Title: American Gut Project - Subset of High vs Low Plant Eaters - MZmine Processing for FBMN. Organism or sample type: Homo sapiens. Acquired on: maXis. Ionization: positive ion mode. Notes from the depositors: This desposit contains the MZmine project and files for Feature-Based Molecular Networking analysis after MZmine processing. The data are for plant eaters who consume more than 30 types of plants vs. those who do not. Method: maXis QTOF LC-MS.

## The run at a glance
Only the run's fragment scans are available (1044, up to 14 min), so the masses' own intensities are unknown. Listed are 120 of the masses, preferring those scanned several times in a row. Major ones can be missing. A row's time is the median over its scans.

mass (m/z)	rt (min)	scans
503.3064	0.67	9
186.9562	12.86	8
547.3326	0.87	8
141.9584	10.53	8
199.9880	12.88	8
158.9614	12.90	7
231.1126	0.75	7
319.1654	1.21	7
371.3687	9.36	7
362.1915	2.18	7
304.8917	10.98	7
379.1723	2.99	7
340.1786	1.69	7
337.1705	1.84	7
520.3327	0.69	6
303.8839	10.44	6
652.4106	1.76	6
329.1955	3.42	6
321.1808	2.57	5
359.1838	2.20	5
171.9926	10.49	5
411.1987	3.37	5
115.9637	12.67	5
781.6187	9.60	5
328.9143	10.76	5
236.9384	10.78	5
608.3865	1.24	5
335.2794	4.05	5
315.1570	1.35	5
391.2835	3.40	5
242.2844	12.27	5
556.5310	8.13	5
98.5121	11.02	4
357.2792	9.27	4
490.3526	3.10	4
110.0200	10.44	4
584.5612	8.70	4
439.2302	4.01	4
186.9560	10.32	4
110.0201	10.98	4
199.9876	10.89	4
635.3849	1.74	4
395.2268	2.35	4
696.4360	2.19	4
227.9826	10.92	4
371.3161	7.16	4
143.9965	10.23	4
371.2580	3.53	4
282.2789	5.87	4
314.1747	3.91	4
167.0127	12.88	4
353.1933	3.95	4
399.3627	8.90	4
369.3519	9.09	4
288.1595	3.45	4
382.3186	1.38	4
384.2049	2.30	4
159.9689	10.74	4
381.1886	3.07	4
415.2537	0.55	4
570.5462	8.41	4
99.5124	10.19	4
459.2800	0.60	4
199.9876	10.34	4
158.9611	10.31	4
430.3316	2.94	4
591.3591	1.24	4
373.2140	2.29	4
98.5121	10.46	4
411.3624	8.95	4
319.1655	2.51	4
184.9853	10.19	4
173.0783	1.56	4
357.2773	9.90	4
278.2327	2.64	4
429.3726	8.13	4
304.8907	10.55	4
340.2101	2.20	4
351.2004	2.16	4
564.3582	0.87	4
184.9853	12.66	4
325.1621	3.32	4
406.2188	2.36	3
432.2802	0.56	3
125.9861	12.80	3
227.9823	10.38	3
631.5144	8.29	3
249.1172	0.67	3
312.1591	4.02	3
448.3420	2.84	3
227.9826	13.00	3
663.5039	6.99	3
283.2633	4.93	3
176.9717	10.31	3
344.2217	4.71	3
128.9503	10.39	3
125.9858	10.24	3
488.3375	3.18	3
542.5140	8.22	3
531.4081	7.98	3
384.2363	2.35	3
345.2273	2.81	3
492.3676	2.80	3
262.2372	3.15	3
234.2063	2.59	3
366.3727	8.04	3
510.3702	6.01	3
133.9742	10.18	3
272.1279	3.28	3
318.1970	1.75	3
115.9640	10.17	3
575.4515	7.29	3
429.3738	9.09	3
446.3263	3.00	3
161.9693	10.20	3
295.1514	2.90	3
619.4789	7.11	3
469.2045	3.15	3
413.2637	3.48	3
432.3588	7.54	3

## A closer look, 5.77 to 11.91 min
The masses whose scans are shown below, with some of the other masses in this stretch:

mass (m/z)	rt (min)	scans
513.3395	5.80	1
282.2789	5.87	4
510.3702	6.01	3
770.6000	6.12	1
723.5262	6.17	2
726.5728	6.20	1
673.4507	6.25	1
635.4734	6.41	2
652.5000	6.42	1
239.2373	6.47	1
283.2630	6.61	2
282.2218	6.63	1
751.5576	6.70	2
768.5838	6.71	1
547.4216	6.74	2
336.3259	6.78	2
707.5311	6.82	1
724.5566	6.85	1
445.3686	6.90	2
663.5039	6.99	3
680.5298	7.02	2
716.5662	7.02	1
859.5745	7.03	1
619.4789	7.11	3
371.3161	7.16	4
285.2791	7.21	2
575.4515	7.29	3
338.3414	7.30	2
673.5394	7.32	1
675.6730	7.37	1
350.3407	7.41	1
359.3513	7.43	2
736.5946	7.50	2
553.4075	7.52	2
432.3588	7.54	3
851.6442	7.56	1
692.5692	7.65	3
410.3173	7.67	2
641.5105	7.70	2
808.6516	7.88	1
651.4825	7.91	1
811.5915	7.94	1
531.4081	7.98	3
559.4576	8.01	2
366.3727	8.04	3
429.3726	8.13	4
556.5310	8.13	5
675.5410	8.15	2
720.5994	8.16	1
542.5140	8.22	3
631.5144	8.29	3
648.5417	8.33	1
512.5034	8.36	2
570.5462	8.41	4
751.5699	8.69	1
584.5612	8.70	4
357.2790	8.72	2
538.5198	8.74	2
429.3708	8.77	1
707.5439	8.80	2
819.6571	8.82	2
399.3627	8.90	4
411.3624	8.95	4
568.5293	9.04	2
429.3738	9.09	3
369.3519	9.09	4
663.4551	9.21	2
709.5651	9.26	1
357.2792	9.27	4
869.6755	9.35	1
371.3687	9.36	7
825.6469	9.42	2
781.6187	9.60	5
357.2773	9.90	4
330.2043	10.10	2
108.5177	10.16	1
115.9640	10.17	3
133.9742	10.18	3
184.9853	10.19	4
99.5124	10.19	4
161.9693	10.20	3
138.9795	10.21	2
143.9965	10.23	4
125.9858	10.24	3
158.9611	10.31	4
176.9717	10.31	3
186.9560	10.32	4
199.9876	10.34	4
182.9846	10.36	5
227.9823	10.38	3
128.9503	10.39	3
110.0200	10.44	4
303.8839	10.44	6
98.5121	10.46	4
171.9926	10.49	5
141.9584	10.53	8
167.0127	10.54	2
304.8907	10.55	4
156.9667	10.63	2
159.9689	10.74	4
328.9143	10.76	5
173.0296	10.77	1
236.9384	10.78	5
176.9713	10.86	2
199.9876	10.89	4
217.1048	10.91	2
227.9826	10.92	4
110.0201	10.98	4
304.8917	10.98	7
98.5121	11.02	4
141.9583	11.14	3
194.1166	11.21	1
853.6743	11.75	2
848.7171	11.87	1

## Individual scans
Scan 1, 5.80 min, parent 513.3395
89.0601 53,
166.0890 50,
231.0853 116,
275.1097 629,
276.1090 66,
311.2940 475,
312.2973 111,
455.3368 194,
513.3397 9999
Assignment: [M+Na]+ of C26H50O8; a weak lead is CCCCCCCCCCCCCCCC(=O)OCCOCCOCCOCCOCC(=O)O or something close to it. Estimated probability 0.66.
Fragment ions: m/z 89.0601 C4H9O2+; m/z 231.0853 C10H15O6+; m/z 275.1097 C10H20NaO7+; m/z 311.2940 C20H39O2+; m/z 455.3368 C26H47O6+; m/z 513.3397 C26H50NaO8+ (precursor)

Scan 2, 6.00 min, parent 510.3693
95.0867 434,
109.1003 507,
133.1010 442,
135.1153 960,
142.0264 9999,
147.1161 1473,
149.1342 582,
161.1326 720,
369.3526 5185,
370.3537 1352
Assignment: Level 2: C29H52NO4P | [M+H]+ | CC(C)CCCC(C)C1CCC2C3CC=C4CC(OP(=O)(O)OCCN)CCC4(C)C3CCC12C.
Fragment ions: m/z 109.1003 C8H13+; m/z 133.1010 C10H13+; m/z 142.0264 C2H9NO4P+; m/z 147.1161 C11H15+; m/z 161.1326 C12H17+; m/z 369.3526 C27H45+

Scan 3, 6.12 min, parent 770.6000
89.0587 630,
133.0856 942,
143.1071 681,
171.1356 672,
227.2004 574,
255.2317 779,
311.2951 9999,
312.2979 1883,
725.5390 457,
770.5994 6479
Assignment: [M+NH4]+ of C40H80O12; a weak lead is CCCCCCCCCCCCCCCCCC(=O)OCCOCCOCCOCCOCCOCCOCCOCCOCCOCCOCC or something close to it. Estimated probability 0.59.
Fragment ions: m/z 89.0587 C4H9O2+; m/z 133.0856 C6H13O3+; m/z 143.1071 C8H15O2+; m/z 227.2004 C14H27O2+; m/z 255.2317 C16H31O2+; m/z 311.2951 C20H39O2+; m/z 725.5390 C38H77O12+; m/z 770.5994 C40H84NO12+ (precursor)

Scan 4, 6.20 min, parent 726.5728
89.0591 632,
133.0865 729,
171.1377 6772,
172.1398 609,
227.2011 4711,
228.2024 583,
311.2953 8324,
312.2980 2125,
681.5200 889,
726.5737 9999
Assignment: Ion C38H80NO11+, likely [M+NH4]+ of C38H76O11; structure open. Estimated probability 0.95.
Fragment ions: m/z 171.1377 C10H19O2+; m/z 227.2011 C14H27O2+; m/z 311.2953 C20H39O2+; m/z 726.5737 C38H80NO11+ (precursor)
Chance of each structure for C38H76O11 [M+NH4]+: 0.49 CCCCCCCCCCCCCCCCCC(=O)OCCOCCOCCOCCOCCOCCOCCOCCOCCOCC; 0.10 CCCCCCCCCCCCOCCOCCOCCOCCOCCOCCOCCOCCOCCOC(=O)CCCCCCC; 0.09 CCCCCCCCC=CCCCCCCCCOCCOCCOCCOCCOCCOCCOCCOCCOCCOCCO; 0.03 CCCCCCCCCCCC(=O)OCCOCCOCCOCCOCCOCCOCCOCCOCCOCCCCCCCC; 0.29 none of these

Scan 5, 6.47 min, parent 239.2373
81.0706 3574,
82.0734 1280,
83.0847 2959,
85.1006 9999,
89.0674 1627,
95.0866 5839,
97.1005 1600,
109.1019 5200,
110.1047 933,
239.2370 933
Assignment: The ion is C16H31O+. This ion alone may not settle the call. Estimated probability 0.91.
Fragment ions: m/z 81.0706 C6H9+; m/z 83.0847 C6H11+; m/z 85.1006 C6H13+; m/z 97.1005 C7H13+; m/z 109.1019 C8H13+; m/z 239.2370 C16H31O+ (precursor)

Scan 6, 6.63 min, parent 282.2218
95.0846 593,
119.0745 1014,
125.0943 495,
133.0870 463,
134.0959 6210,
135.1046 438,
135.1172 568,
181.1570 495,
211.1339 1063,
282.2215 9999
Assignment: [M+H]+ of C20H27N, probably DBDPA, CC(C)(C)c1ccc(Nc2ccc(C(C)(C)C)cc2)cc1. Estimated probability 0.82.
Fragment ions: m/z 95.0846 C7H11+; m/z 134.0959 C9H12N+; m/z 135.1172 C10H15+; m/z 211.1339 C15H17N+•; m/z 282.2215 C20H28N+ (precursor)
Chance of each structure for C20H27N [M+H]+: 0.82 DBDPA, CC(C)(C)c1ccc(Nc2ccc(C(C)(C)C)cc2)cc1; 0.07 N-phenyl-4-(2,4,4-trimethylpentan-2-yl)aniline, CC(C)(C)CC(C)(C)c1ccc(Nc2ccccc2)cc1; 0.11 none of these

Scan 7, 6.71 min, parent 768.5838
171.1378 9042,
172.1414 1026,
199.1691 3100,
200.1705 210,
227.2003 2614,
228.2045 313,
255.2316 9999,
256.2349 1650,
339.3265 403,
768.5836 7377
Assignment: Ion C40H82NO12+, likely [M+NH4]+ of C40H78O12; structure open. Estimated probability 0.97.
Fragment ions: m/z 171.1378 C10H19O2+; m/z 199.1691 C12H23O2+; m/z 227.2003 C14H27O2+; m/z 255.2316 C16H31O2+; m/z 339.3265 C22H43O2+; m/z 768.5836 C40H82NO12+ (precursor)
Chance of each structure for C40H78O12 [M+NH4]+: 0.22 CCCCCCCCCCCCCC(=O)OCCOCCOCCOCCOCCOCCOCCOCCOCCOC(=O)CCCCCCC (in silico); 0.78 none of these

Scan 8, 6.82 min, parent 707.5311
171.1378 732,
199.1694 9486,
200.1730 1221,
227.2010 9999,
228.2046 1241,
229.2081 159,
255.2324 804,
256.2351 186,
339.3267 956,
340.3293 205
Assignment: Likely CCCCCCCCCCCC(=O)OCCOCCOCCOCCOCCOCCOCCOCCOC(=O)CCCCCCCCC or a close isomer (C38H74O11, [M+H]+). Estimated probability 0.75. Class: Glycerolipids.
Fragment ions: m/z 171.1378 C10H19O2+; m/z 199.1694 C12H23O2+; m/z 227.2010 C14H27O2+; m/z 255.2324 C16H31O2+; m/z 339.3267 C22H43O2+

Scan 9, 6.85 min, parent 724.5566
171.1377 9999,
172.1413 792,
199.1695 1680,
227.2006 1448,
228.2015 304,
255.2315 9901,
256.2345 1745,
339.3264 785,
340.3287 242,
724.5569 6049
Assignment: Elutes with scan 8, and the two masses fit one molecule, C38H74O11, as [M+H]+ there and [M+NH4]+ here. So this ion is probably C38H78NO11+.
Fragment ions: m/z 171.1377 C10H19O2+; m/z 199.1695 C12H23O2+; m/z 227.2006 C14H27O2+; m/z 255.2315 C16H31O2+; m/z 339.3264 C22H43O2+; m/z 724.5569 C38H78NO11+ (precursor)
Chance of each structure for C38H74O11 [M+NH4]+: 0.18 CCCCCCCCCCCCCC(=O)OCCOCCOCCOCCOCCOCCOCCOCCOC(=O)CCCCCCC (in silico); 0.04 CCCCCCCCCCCC(=O)OCCOCCOCCOCCOCCOCCOCCOCCOC(=O)CCCCCCCCC; 0.78 none of these

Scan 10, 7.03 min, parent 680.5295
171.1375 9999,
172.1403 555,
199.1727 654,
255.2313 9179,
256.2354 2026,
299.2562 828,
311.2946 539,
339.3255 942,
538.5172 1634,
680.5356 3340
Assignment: Ion C36H74NO10+, likely [M+NH4]+ of C36H70O10; structure open. Estimated probability 0.90.
Fragment ions: m/z 171.1375 C10H19O2+; m/z 255.2313 C16H31O2+; m/z 299.2562 C18H35O3+; m/z 311.2946 C20H39O2+; m/z 339.3255 C22H43O2+; m/z 538.5172 C34H68NO3+; m/z 680.5356 C36H74NO10+ (precursor)
Chance of each structure for C36H70O10 [M+NH4]+: 0.20 CCCCCCCCCCCCCC(=O)OCCOCCOCCOCCOCCOCCOCCOC(=O)CCCCCCC (in silico); 0.80 none of these

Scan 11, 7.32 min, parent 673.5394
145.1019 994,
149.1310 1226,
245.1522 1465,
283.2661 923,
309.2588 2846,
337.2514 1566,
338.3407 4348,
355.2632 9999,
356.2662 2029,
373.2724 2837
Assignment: Ion C42H73O6+, likely [M+H]+ of C42H72O6; structure open. A better scan would help confirm this. Estimated probability 0.88.
Fragment ions: m/z 245.1522 C16H21O2+; m/z 337.2514 C24H33O+; m/z 355.2632 C24H35O2+; m/z 373.2724 C24H37O3+

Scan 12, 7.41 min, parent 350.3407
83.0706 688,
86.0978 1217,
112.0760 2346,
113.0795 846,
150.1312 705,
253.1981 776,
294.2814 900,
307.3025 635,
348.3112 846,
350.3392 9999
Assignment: Fragments with one fitting formula: 112.0760 C6H10NO+.

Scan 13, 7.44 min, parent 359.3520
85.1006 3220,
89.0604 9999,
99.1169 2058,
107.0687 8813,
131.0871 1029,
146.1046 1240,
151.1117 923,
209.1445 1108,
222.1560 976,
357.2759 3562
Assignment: Best ion formula, uncertain: C22H47O3+. A better scan would help confirm this.

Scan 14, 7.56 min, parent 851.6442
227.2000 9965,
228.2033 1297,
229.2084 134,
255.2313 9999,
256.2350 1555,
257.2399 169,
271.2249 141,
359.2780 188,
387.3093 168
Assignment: Best ion formula, uncertain: C46H91O13+. This ion alone may not settle the call. Estimated probability 0.54.
Fragment ions: m/z 227.2000 C14H27O2+; m/z 255.2313 C16H31O2+

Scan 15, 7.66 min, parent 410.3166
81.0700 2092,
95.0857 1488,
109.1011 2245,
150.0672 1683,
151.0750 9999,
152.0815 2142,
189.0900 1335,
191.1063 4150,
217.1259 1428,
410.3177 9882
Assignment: Fragments with one fitting formula: 109.1011 C8H13+, 95.0857 C7H11+, 81.0700 C6H9+.

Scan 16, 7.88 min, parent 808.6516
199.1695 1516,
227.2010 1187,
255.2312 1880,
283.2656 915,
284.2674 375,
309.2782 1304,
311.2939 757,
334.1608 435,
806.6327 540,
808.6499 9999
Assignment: Unassigned.

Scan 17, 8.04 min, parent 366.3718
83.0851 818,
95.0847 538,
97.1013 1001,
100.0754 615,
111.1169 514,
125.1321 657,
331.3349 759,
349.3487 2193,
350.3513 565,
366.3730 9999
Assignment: The ion is C24H48NO+. Estimated probability 1.00.
Fragment ions: m/z 83.0851 C6H11+; m/z 95.0847 C7H11+; m/z 97.1013 C7H13+; m/z 100.0754 C5H10NO+; m/z 111.1169 C8H15+; m/z 125.1321 C9H17+; m/z 331.3349 C24H43+; m/z 366.3730 C24H48NO+ (precursor)

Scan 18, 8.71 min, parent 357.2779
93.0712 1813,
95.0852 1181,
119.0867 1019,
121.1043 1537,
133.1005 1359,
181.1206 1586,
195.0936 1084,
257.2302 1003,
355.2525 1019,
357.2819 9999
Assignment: Fragments with one fitting formula: 133.1005 C10H13+, 95.0852 C7H11+.

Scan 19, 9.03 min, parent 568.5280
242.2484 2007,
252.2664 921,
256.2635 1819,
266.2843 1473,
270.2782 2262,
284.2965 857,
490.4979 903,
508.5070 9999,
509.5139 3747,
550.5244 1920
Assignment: Ion C35H70NO4+, likely [M+H]+ of C35H69NO4; structure open. Estimated probability 0.83. Class: Carboxylic acids and derivatives.
Fragment ions: m/z 242.2484 C15H32NO+; m/z 256.2635 C16H34NO+; m/z 266.2843 C18H36N+; m/z 270.2782 C17H36NO+; m/z 490.4979 C33H64NO+; m/z 508.5070 C33H66NO2+

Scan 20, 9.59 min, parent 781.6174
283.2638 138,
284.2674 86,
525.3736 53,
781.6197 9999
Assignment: Best ion formula, uncertain: C44H86NaO9+. Estimated probability 0.52.
Fragment ions: m/z 283.2638 C18H35O2+; m/z 525.3736 C28H54NaO7+; m/z 781.6197 C44H86NaO9+ (precursor)

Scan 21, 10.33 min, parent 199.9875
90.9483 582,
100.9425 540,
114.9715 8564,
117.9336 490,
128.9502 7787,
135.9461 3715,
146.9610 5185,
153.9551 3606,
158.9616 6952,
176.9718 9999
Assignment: Likely inorganic or metal-containing ion. Estimated probability 0.80.

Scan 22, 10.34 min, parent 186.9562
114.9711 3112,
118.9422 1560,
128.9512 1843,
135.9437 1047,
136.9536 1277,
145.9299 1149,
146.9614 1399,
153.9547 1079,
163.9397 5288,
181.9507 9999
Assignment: Likely inorganic or metal-containing ion. Estimated probability 0.80.

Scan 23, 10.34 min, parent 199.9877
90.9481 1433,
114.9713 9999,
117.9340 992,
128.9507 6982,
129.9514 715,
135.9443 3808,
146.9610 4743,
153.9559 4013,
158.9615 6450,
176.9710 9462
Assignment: Likely inorganic or metal-containing ion. Estimated probability 0.80.

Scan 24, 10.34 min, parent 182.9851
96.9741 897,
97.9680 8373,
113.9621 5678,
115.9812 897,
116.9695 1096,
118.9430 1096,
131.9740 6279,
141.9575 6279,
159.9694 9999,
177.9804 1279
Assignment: Likely inorganic or metal-containing ion. Estimated probability 0.80.

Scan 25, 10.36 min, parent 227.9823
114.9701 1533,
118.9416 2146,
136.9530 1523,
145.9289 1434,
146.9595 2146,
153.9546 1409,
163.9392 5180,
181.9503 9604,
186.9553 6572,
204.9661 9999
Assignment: Likely inorganic or metal-containing ion. Estimated probability 0.80.

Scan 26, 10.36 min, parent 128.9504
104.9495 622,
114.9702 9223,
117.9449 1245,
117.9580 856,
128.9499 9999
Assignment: Best ion formula, uncertain: C2H3Cl2O2+.

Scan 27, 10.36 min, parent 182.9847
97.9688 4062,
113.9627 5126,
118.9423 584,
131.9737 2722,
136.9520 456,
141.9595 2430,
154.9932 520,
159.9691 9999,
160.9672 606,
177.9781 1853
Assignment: Likely inorganic or metal-containing ion. Estimated probability 0.80.

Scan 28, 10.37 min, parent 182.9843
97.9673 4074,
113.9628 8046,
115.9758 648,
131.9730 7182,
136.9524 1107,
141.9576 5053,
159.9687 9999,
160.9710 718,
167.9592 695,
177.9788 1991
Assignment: Likely inorganic or metal-containing ion. Estimated probability 0.80.

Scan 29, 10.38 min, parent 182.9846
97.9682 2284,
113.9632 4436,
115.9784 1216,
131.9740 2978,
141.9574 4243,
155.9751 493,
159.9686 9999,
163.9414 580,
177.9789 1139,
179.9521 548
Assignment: Likely inorganic or metal-containing ion. Estimated probability 0.80.

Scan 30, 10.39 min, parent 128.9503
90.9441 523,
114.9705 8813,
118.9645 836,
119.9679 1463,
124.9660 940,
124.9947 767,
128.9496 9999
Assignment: Best ion formula, uncertain: C2H3Cl2O2+. A better scan would help confirm this. Much of the strong signal is not assigned to this ion.

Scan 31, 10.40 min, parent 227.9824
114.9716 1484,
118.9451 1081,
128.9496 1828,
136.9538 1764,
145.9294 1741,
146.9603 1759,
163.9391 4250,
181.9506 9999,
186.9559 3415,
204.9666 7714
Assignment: Likely inorganic or metal-containing ion. Estimated probability 0.80.

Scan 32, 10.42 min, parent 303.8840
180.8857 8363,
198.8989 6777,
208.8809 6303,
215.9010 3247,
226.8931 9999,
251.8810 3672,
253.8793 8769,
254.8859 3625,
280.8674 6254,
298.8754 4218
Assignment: Likely inorganic or metal-containing ion. Estimated probability 0.65.

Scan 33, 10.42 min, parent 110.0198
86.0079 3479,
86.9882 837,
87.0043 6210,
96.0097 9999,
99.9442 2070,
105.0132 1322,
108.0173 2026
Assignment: Likely inorganic or metal-containing ion. A better scan would help confirm this. Estimated probability 0.90.

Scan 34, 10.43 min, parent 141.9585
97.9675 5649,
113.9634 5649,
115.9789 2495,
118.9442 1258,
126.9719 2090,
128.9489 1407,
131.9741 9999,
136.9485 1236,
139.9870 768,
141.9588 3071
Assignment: Likely inorganic or metal-containing ion. Estimated probability 0.80.

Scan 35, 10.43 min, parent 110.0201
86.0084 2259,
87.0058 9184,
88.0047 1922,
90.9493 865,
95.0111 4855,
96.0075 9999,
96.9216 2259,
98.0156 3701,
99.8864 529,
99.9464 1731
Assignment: Likely inorganic or metal-containing ion. A better scan would help confirm this. Estimated probability 0.90.

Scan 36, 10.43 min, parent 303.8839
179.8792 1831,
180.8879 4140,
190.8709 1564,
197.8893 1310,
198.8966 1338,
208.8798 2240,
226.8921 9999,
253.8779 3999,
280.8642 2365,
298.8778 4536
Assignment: Likely inorganic or metal-containing ion. Estimated probability 0.80.

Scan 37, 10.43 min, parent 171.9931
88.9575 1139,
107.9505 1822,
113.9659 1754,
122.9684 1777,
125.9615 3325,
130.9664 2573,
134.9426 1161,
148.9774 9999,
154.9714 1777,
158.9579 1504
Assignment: Likely inorganic or metal-containing ion. Estimated probability 0.65.

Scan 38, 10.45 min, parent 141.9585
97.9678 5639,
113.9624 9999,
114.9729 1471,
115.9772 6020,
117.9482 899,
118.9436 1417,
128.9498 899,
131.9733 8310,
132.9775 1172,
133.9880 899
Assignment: Likely inorganic or metal-containing ion. Estimated probability 0.80.

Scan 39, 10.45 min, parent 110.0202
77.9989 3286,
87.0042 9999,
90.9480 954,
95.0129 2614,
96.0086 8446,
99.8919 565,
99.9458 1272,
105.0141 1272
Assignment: Likely inorganic or metal-containing ion. A better scan would help confirm this. Estimated probability 0.90.

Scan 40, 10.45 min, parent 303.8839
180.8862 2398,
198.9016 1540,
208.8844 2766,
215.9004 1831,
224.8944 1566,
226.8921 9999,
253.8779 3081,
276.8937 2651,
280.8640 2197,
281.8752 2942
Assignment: Likely inorganic or metal-containing ion. Estimated probability 0.80.

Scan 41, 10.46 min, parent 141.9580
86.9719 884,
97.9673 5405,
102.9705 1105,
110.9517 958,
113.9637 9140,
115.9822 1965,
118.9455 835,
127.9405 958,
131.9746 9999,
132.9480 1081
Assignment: Likely inorganic or metal-containing ion. Estimated probability 0.80.

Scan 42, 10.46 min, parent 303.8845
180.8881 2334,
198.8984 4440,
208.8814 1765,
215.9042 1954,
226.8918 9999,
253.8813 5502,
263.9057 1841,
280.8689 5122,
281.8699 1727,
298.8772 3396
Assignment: Likely inorganic or metal-containing ion. Estimated probability 0.80.

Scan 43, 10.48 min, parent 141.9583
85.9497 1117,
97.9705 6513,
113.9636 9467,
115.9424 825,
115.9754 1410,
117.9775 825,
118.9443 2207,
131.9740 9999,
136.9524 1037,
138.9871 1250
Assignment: Likely inorganic or metal-containing ion. Estimated probability 0.80.

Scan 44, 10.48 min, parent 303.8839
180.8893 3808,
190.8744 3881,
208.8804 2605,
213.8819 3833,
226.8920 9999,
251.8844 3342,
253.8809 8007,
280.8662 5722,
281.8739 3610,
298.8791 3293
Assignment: Likely inorganic or metal-containing ion. Estimated probability 0.65.

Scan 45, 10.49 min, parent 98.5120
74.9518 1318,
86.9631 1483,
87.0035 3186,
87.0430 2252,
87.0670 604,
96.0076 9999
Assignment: Not annotated.

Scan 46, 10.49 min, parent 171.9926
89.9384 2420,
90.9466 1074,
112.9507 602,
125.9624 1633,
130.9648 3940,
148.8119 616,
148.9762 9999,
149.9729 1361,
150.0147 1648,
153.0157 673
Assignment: Likely inorganic or metal-containing ion. Estimated probability 0.65.

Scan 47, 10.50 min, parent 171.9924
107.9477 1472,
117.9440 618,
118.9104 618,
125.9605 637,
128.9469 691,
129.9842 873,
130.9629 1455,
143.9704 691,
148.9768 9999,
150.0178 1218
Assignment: Likely inorganic or metal-containing ion. Estimated probability 0.65.

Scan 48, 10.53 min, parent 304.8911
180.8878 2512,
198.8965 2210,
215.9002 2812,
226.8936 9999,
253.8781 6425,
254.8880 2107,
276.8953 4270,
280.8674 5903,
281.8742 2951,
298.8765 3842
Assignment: Likely inorganic or metal-containing ion. Estimated probability 0.80.

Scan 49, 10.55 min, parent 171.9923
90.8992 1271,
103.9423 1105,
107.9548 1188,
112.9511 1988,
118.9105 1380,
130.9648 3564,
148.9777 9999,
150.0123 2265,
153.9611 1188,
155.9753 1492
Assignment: Likely inorganic or metal-containing ion. Estimated probability 0.65.

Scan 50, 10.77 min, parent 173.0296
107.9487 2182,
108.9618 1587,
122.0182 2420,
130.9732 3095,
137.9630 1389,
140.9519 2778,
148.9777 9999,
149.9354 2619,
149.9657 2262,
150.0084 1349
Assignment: Likely inorganic or metal-containing ion. Estimated probability 0.65.

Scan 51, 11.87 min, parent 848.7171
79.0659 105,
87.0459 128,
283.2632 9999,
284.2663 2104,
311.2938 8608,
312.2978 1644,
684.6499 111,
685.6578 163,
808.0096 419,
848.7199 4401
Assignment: [M+NH4]+ of C48H94O10; a weak lead is CCCCCCCCCCCCCCCCCC(=O)OCCOCCOCCOCCOCCOCCOCCOC(=O)CCCCCCCCCCCCCCC or something close to it. Estimated probability 0.57. Class: Glycerolipids.
Fragment ions: m/z 283.2632 C18H35O2+; m/z 311.2938 C20H39O2+; m/z 848.7199 C48H98NO10+ (precursor)

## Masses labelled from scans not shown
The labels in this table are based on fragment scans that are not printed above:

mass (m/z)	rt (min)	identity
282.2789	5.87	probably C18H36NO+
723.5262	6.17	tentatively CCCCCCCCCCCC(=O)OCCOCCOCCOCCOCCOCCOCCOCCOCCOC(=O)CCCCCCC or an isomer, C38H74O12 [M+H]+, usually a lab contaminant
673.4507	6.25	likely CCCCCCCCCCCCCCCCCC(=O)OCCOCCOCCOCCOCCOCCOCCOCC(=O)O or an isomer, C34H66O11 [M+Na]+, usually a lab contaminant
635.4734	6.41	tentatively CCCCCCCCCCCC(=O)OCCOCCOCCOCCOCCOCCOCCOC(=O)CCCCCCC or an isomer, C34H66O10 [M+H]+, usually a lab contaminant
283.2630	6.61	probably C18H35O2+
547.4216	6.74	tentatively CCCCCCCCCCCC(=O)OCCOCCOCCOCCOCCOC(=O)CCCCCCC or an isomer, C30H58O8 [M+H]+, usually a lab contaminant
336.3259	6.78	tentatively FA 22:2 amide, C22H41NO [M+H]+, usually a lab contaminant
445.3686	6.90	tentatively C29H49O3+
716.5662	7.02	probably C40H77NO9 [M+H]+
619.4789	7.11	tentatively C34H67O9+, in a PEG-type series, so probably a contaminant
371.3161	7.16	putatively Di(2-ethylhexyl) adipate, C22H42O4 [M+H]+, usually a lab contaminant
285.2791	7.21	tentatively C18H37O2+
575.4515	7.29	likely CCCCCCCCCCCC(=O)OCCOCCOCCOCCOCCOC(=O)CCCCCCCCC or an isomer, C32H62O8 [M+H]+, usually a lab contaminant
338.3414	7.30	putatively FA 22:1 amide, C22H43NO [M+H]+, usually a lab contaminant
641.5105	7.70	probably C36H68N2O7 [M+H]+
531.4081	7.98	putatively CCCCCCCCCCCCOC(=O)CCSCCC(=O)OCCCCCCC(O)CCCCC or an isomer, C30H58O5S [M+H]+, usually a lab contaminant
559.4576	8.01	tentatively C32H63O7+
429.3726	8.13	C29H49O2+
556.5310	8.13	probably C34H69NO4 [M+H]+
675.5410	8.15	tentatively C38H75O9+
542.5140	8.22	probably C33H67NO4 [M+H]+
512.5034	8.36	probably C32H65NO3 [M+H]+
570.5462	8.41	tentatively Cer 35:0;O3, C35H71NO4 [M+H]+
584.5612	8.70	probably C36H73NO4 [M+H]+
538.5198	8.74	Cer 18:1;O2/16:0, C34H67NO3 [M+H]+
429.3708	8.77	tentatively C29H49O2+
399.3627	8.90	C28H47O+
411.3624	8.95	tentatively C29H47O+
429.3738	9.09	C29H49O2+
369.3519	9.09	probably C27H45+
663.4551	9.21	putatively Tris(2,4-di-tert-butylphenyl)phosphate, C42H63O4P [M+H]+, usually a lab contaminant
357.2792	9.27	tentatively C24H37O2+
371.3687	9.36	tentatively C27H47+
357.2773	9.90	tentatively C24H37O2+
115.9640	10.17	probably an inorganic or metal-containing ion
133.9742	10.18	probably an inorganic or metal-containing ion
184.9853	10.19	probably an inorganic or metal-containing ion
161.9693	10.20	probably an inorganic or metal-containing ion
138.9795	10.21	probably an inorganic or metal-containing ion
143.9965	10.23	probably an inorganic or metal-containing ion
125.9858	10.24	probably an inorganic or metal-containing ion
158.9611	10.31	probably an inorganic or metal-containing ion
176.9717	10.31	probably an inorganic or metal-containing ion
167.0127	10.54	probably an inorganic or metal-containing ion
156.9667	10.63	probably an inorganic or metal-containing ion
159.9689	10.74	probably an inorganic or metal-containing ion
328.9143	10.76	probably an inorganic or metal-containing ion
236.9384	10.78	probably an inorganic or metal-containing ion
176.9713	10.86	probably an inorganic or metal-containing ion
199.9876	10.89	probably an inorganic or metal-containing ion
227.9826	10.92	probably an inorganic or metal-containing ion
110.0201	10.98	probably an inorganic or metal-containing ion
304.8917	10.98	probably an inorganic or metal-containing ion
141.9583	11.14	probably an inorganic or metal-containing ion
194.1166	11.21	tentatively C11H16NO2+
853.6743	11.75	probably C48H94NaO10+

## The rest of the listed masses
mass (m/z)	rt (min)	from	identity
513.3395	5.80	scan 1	tentatively CCCCCCCCCCCCCCCC(=O)OCCOCCOCCOCCOCC(=O)O or an isomer, C26H50O8 [M+Na]+, usually a lab contaminant
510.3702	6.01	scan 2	putatively CC(C)CCCC(C)C1CCC2C3CC=C4CC(OP(=O)(O)OCCN)CCC4(C)C3CCC12C, C29H52NO4P [M+H]+
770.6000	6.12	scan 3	tentatively CCCCCCCCCCCCCCCCCC(=O)OCCOCCOCCOCCOCCOCCOCCOCCOCCOCCOCC or an isomer, C40H80O12 [M+NH4]+, usually a lab contaminant
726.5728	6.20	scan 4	probably C38H76O11 [M+NH4]+
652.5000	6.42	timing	probably [M+NH4]+ of the molecule that gives 635.4734 (C34H66O10), usually a lab contaminant
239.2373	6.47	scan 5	probably C16H31O+
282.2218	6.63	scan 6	likely DBDPA, C20H27N [M+H]+, usually a lab contaminant
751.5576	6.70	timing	probably [M+H]+ of the molecule that gives 768.5838 (C40H78O12)
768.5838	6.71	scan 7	probably C40H78O12 [M+NH4]+
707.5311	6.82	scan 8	likely CCCCCCCCCCCC(=O)OCCOCCOCCOCCOCCOCCOCCOCCOC(=O)CCCCCCCCC or an isomer, C38H74O11 [M+H]+, usually a lab contaminant
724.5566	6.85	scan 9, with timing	probably [M+NH4]+ of the molecule that gives 707.5311 (C38H74O11), usually a lab contaminant
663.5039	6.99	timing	probably [M+H]+ of the molecule that gives 680.5298 (C36H70O10)
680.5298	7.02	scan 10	probably C36H70O10 [M+NH4]+
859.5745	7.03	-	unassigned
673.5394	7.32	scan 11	probably C42H72O6 [M+H]+
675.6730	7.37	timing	probably [2M+H]+ of the molecule that gives 338.3414 (putatively FA 22:1 amide), usually a lab contaminant
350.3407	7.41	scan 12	unassigned
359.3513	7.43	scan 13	tentatively C22H47O3+
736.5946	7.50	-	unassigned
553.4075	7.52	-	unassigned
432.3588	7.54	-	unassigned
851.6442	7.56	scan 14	tentatively C46H91O13+
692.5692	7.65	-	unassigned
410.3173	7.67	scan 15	unassigned
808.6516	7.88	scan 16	unassigned
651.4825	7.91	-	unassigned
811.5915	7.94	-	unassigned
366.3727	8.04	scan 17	C24H48NO+
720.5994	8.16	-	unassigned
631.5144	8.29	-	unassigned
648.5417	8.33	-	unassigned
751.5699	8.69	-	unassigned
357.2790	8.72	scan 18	unassigned
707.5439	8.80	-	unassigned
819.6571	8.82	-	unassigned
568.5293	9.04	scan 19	probably C35H69NO4 [M+H]+
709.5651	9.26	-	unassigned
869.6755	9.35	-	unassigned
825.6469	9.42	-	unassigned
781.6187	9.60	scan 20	tentatively C44H86NaO9+
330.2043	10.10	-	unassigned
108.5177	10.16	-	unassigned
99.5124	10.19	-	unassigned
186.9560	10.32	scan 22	probably an inorganic or metal-containing ion
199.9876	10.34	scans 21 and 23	probably an inorganic or metal-containing ion
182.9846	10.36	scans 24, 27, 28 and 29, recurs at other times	probably an inorganic or metal-containing ion (perhaps background, or a peak's tail)
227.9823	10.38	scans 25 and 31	probably an inorganic or metal-containing ion
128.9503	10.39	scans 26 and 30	tentatively C2H3Cl2O2+
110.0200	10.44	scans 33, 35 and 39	probably an inorganic or metal-containing ion
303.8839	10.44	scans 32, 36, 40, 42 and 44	probably an inorganic or metal-containing ion
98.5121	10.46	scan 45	unassigned
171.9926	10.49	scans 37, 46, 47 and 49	probably an inorganic or metal-containing ion
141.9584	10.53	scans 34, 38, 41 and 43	probably an inorganic or metal-containing ion
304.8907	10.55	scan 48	probably an inorganic or metal-containing ion
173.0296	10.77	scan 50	probably an inorganic or metal-containing ion
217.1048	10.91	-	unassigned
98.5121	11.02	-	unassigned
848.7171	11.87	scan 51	tentatively CCCCCCCCCCCCCCCCCC(=O)OCCOCCOCCOCCOCCOCCOCCOC(=O)CCCCCCCCCCCCCCC or an isomer, C48H94O10 [M+NH4]+, usually a lab contaminant

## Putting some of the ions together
- At 6.41 min, 2 masses probably come from one molecule, tentatively CCCCCCCCCCCC(=O)OCCOCCOCCOCCOCCOCCOCCOC(=O)CCCCCCC or an isomer (C34H66O10), usually a lab contaminant: 635.4734 [M+H]+ and 652.5000 [M+NH4]+.
- At 6.71 min, 2 masses probably come from one molecule, C40H78O12: 768.5838 [M+NH4]+ and 751.5576 [M+H]+.
- At 6.82 min, 2 masses probably come from one molecule, likely CCCCCCCCCCCC(=O)OCCOCCOCCOCCOCCOCCOCCOCCOC(=O)CCCCCCCCC or an isomer (C38H74O11), usually a lab contaminant: 707.5311 [M+H]+ and 724.5566 [M+NH4]+.
- At 7.02 min, 2 masses probably come from one molecule, C36H70O10: 680.5298 [M+NH4]+ and 663.5039 [M+H]+.
- At 7.30 min, 2 masses probably come from one molecule, putatively FA 22:1 amide (C22H43NO), usually a lab contaminant: 338.3414 [M+H]+ and 675.6730 [2M+H]+.